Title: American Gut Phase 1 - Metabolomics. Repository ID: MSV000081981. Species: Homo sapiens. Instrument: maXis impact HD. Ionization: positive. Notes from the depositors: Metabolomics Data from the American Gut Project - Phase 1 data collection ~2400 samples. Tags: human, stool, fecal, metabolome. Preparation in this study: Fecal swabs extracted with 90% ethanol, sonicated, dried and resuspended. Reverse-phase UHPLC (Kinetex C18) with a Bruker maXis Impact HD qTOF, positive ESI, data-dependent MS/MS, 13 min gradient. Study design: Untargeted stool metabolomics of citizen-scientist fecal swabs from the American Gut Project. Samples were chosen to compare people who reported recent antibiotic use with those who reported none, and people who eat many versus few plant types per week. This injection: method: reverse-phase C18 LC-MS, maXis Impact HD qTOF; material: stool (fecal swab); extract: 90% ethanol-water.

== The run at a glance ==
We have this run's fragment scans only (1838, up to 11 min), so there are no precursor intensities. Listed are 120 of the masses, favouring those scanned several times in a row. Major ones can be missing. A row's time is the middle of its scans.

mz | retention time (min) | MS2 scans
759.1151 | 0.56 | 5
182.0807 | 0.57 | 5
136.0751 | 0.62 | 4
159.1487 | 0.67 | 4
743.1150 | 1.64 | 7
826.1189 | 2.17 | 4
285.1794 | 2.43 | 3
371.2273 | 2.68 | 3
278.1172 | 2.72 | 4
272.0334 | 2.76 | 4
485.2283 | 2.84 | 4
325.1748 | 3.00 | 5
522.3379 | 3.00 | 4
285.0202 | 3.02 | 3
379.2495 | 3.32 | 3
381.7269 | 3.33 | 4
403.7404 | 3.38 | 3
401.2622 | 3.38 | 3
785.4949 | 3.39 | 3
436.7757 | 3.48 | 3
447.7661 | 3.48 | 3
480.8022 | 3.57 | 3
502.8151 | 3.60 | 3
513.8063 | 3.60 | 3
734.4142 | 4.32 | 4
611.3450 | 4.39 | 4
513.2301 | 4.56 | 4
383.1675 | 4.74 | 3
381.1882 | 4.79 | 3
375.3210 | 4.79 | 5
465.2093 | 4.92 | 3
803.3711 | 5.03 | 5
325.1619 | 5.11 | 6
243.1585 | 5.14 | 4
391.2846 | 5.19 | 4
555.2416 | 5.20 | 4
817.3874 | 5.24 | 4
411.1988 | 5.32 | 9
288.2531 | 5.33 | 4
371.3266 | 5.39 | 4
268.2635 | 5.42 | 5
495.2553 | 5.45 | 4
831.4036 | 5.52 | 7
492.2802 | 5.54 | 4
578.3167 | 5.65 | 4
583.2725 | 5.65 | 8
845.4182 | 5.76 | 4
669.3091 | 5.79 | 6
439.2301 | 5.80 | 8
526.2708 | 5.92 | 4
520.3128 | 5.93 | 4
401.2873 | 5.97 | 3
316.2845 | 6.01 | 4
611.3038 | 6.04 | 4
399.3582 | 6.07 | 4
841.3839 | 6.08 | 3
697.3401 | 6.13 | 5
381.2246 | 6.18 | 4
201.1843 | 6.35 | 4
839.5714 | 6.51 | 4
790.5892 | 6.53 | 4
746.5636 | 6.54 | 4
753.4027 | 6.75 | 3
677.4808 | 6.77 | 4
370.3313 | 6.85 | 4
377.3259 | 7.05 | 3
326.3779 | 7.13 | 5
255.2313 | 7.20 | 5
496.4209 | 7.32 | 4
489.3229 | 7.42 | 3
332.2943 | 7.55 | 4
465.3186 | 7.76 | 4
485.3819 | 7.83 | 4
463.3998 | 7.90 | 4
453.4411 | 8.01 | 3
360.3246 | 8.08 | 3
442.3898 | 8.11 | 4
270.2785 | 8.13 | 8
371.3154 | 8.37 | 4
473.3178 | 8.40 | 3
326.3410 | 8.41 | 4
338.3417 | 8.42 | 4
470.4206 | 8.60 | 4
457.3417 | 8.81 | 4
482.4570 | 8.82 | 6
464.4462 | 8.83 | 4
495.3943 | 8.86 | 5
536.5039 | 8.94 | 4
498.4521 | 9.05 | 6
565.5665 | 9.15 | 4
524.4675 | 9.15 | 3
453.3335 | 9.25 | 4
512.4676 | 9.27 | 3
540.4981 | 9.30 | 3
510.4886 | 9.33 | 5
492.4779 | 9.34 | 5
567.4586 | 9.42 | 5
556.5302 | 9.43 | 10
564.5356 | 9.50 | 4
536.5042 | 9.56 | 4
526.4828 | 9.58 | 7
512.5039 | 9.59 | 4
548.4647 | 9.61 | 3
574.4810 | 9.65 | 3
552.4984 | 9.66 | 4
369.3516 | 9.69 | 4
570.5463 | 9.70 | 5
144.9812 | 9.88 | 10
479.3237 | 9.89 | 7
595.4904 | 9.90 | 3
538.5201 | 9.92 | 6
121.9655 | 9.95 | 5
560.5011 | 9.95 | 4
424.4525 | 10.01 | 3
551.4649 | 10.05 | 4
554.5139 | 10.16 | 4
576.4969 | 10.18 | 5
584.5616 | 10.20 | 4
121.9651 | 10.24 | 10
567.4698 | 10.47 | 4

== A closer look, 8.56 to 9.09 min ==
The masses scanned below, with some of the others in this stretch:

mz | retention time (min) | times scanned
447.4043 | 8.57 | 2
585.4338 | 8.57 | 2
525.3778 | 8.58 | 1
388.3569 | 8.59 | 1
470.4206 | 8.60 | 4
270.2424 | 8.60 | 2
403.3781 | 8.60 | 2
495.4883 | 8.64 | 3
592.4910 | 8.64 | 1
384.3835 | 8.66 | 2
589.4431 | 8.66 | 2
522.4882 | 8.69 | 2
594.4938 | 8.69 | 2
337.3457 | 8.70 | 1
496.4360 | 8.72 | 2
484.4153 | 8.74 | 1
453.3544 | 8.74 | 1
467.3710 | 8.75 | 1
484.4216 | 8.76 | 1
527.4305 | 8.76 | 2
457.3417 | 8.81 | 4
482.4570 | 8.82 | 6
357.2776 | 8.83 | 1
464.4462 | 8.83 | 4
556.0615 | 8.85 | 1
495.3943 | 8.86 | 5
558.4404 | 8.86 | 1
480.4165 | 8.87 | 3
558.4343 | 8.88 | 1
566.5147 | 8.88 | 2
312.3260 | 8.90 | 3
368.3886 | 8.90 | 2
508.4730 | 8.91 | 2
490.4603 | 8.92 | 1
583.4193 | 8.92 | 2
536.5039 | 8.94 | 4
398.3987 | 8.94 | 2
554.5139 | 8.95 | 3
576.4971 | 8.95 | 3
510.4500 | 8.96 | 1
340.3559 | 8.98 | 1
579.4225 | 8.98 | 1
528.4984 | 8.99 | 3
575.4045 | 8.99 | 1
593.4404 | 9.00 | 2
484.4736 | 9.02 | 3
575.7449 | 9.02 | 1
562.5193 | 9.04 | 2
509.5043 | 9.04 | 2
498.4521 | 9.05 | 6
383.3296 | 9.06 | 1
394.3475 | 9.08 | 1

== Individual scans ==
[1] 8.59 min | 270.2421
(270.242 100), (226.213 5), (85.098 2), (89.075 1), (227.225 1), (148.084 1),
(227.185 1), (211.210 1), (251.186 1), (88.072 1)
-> Composition C16H32NO2+; not identified further.

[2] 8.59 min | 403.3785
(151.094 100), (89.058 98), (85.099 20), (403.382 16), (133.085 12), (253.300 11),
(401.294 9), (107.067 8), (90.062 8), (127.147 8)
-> Composition C24H51O4+; not identified further. This scan alone may not settle the call. Much of the strong signal is not assigned to this ion.

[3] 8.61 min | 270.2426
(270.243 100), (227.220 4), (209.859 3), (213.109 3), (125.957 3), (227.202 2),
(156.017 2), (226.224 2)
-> Best ion formula, uncertain: C16H32NO2+.

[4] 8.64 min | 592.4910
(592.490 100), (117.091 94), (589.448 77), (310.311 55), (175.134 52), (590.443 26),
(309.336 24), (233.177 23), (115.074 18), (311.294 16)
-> Best ion formula, uncertain: C34H67NNaO5+. Another ion of the same compound would help confirm this.

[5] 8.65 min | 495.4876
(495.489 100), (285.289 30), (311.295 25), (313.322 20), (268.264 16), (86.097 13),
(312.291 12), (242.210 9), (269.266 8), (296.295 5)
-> Unassigned.

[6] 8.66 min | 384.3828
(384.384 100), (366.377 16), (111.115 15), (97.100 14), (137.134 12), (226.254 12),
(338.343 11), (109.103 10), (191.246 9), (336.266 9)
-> Best ion formula, uncertain: C24H50NO2+.

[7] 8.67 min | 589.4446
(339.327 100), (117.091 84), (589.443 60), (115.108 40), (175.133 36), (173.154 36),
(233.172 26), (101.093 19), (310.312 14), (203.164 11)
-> Best ion formula, uncertain: C36H61O6+. This scan alone may not settle the call.

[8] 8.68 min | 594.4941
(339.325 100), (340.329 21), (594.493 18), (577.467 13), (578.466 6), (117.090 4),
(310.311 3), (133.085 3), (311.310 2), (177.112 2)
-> C32H68NO8+; most likely C32H64O8 as [M+NH4]+. No structure assigned. Much of the strong signal is not assigned to this ion.

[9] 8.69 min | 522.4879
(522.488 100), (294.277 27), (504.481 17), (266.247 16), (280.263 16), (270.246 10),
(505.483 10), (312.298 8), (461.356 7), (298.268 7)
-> Best ion formula, uncertain: C33H64NO3+.

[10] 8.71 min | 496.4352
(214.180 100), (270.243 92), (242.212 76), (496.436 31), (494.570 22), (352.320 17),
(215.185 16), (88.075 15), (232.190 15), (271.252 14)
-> Best ion formula, uncertain: C30H58NO4+.

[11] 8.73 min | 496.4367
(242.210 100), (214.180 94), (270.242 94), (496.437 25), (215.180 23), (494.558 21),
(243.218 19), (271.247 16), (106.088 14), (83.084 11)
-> Best ion formula, uncertain: C30H58NO4+.
Peak formulas, by exact mass:
214.180 C12H24NO2+
242.210 C14H28NO2+
270.242 C16H32NO2+
496.437 precursor

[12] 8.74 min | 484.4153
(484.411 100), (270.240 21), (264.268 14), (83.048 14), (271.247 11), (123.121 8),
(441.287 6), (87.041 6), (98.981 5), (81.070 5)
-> Formula candidates: C32H54NO2+, score 0.53. Top candidate: [M+H]+ of C32H53NO2. If C32H54NO2+: fragment formulas: 270.240 C16H32NO2+, 264.268 C18H34N+, 83.048 C5H7O+, 81.070 C6H9+.

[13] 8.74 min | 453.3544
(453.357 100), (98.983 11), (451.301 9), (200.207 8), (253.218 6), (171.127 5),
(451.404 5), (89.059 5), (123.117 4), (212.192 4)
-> Small ions: 89.059 C4H9O2+. Often a marker: 89.059 (polyethylene glycol unit); isomers are possible.

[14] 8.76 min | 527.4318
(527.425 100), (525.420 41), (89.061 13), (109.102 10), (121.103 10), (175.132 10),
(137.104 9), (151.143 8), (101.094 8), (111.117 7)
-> Small ions: 111.117 C8H15+.

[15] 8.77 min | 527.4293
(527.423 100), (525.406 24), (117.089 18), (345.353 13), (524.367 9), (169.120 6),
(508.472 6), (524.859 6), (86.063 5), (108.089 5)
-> No annotation.

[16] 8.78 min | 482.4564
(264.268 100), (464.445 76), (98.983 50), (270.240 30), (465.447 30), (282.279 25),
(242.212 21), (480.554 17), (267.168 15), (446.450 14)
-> The fragments point to ceramide: Cer 18:1;O2/12:0, C30H59NO3, [M+H]+. Double-bond positions are not determined.
Peak formulas, by exact mass:
264.268 C18H34N+
270.240 C16H32NO2+
282.279 C18H36NO+
464.445 C30H58NO2+

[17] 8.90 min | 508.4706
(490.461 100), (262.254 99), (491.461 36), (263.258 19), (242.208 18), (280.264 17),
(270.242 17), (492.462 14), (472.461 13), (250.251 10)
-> C32H62NO3+; most likely C32H61NO3 as [M+H]+. No structure assigned.

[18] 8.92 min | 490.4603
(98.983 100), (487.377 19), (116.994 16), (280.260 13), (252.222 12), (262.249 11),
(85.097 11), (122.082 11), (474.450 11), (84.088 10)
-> Best ion formula, uncertain: C32H60NO2+. This scan alone may not settle the call. Much of the strong signal is not assigned to this ion.

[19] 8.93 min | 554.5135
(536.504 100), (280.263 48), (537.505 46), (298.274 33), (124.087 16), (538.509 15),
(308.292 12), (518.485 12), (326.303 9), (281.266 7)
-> C34H68NO4+; most likely C34H67NO4 as [M+H]+. No structure assigned.
Peak formulas, by exact mass:
280.263 C18H34NO+
308.292 C20H38NO+
326.303 C20H40NO2+
536.504 C34H66NO3+

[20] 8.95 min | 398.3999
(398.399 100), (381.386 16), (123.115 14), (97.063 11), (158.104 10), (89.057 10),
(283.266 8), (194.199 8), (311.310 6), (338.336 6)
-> Best ion formula, uncertain: C25H52NO2+. This scan alone may not settle the call.

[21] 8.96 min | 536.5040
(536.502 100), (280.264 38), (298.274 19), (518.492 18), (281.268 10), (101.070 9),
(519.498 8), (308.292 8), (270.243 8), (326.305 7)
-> Appears at about the same time as scan 19, and the two masses fit one molecule, C34H67NO4, as [M+H]+ there and [M+H-H2O]+ here. The ion is then C34H66NO3+.

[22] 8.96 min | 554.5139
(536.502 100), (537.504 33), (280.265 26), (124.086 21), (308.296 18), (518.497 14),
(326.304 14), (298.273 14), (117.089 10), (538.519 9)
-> C34H68NO4+; most likely C34H67NO4 as [M+H]+. No structure assigned. Likely class: Sphingolipids.
Peak formulas, by exact mass:
298.273 C18H36NO2+
326.304 C20H40NO2+
536.502 C34H66NO3+

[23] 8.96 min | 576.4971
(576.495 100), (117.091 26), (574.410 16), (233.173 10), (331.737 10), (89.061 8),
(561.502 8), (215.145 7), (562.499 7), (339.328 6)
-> Elutes with scan 19, and the two masses fit one molecule, C34H67NO4, as [M+H]+ there and [M+Na]+ here. The ion is then C34H67NNaO4+.

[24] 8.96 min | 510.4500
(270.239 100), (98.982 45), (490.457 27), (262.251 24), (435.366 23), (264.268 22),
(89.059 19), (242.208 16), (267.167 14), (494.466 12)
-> Small ions: 89.059 C4H9O2+. Often a marker: 89.059 (polyethylene glycol unit); isomers are possible.

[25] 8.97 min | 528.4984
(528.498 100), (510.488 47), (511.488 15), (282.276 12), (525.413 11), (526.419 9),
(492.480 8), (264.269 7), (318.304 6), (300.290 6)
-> Composition C32H66NO4+; not identified further.

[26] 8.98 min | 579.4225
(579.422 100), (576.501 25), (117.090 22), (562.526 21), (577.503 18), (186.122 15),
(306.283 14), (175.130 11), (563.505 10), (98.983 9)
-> No annotation.

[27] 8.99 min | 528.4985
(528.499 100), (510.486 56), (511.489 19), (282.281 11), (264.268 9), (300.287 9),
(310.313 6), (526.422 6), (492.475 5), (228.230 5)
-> C32H66NO4+; most likely C32H65NO4 as [M+H]+. No structure assigned. This scan alone may not settle the call.
Peak formulas, by exact mass:
228.230 C14H30NO+
264.268 C18H34N+
300.287 C18H38NO2+
492.475 C32H62NO2+
510.486 C32H64NO3+
528.499 precursor

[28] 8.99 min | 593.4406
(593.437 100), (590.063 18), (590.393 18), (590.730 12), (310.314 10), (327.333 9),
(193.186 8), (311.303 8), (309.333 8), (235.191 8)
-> Unassigned.

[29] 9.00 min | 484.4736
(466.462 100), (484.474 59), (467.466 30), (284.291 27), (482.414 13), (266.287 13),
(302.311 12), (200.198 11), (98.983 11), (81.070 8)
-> Losses from the precursor: H2O to 466.462. Small ions: 81.070 C6H9+.

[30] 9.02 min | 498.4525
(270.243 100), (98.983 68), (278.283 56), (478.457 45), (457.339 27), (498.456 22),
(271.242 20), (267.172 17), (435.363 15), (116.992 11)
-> Best ion formula, uncertain: C30H60NO4+. This scan alone may not settle the call.

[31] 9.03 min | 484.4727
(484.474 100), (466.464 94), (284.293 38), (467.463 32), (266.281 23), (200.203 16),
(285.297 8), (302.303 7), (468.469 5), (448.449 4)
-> Lipid Cer 30:0;O2 (C30H61NO3, [M+H]+), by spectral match.
Peak formulas, by exact mass:
266.281 C18H36N+
284.293 C18H38NO+
302.303 C18H40NO2+
448.449 C30H58NO+
484.474 precursor

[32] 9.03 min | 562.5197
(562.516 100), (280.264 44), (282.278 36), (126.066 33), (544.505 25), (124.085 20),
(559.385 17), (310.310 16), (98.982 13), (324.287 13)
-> Best ion formula, uncertain: C36H68NO3+.

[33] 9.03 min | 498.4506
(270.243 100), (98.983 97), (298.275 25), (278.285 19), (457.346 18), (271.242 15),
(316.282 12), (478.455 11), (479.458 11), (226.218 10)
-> Best ion formula, uncertain: C30H60NO4+.

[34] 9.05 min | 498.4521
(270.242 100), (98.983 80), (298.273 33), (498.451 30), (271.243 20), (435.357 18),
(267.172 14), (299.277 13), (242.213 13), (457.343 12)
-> Best ion formula, uncertain: C30H60NO4+.

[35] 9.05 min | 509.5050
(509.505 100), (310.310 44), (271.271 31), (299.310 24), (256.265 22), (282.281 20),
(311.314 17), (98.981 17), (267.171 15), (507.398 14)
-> No annotation.

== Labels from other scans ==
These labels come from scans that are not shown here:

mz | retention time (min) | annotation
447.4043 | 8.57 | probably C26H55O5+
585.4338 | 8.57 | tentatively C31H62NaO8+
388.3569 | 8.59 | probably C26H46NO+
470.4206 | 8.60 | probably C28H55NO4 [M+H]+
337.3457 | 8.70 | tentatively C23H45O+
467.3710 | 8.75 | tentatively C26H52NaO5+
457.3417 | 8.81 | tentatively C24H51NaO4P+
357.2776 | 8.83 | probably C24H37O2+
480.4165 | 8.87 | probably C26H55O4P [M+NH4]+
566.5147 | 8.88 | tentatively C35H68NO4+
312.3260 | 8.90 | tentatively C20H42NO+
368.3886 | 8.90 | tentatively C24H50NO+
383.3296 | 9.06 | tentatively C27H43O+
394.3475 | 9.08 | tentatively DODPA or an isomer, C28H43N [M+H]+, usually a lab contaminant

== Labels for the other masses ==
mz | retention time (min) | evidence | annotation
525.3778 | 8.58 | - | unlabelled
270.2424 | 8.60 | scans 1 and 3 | probably C16H32NO2+
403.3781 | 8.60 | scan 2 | probably C24H51O4+ (the spectrum may be mixed)
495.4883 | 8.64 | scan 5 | unlabelled
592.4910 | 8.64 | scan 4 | tentatively C34H67NNaO5+
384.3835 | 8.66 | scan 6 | tentatively C24H50NO2+
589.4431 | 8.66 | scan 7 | tentatively C36H61O6+
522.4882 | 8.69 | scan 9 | tentatively C33H64NO3+
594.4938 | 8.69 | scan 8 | probably C32H64O8 [M+NH4]+ (the spectrum may be mixed)
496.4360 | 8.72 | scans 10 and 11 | tentatively C30H58NO4+
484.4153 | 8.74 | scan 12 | unlabelled
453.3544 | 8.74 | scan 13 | unlabelled
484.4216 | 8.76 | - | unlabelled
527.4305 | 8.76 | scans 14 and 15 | unlabelled
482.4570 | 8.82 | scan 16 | Cer 18:1;O2/12:0, C30H59NO3 [M+H]+
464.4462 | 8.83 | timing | probably [M+H-H2O]+ of the molecule that gives 482.4570 (Cer 18:1;O2/12:0)
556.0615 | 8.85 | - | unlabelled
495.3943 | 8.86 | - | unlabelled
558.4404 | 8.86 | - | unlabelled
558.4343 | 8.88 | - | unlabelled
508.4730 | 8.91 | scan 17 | probably C32H61NO3 [M+H]+
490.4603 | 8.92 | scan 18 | tentatively C32H60NO2+ (the spectrum may be mixed)
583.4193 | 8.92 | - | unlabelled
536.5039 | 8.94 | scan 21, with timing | probably [M+H-H2O]+ of the molecule that gives 554.5139 (C34H67NO4)
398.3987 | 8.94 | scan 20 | tentatively C25H52NO2+
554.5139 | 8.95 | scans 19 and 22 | probably C34H67NO4 [M+H]+
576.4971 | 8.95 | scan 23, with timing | probably [M+Na]+ of the molecule that gives 554.5139 (C34H67NO4)
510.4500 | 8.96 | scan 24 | unlabelled
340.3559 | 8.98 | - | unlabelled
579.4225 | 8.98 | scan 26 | unlabelled
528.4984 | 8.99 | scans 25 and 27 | probably C32H65NO4 [M+H]+
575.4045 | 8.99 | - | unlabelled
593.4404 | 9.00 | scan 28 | unlabelled
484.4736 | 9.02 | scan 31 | putatively Cer 30:0;O2, C30H61NO3 [M+H]+
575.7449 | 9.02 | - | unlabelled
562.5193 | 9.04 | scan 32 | tentatively C36H68NO3+
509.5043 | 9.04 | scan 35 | unlabelled
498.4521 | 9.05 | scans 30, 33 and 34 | tentatively C30H60NO4+

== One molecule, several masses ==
- At 8.82 min, 2 masses probably come from one molecule, Cer 18:1;O2/12:0 (C30H59NO3): 482.4570 [M+H]+ and 464.4462 [M+H-H2O]+.
- At 8.95 min, 3 masses probably come from one molecule, C34H67NO4: 554.5139 [M+H]+, 576.4971 [M+Na]+ and 536.5039 [M+H-H2O]+.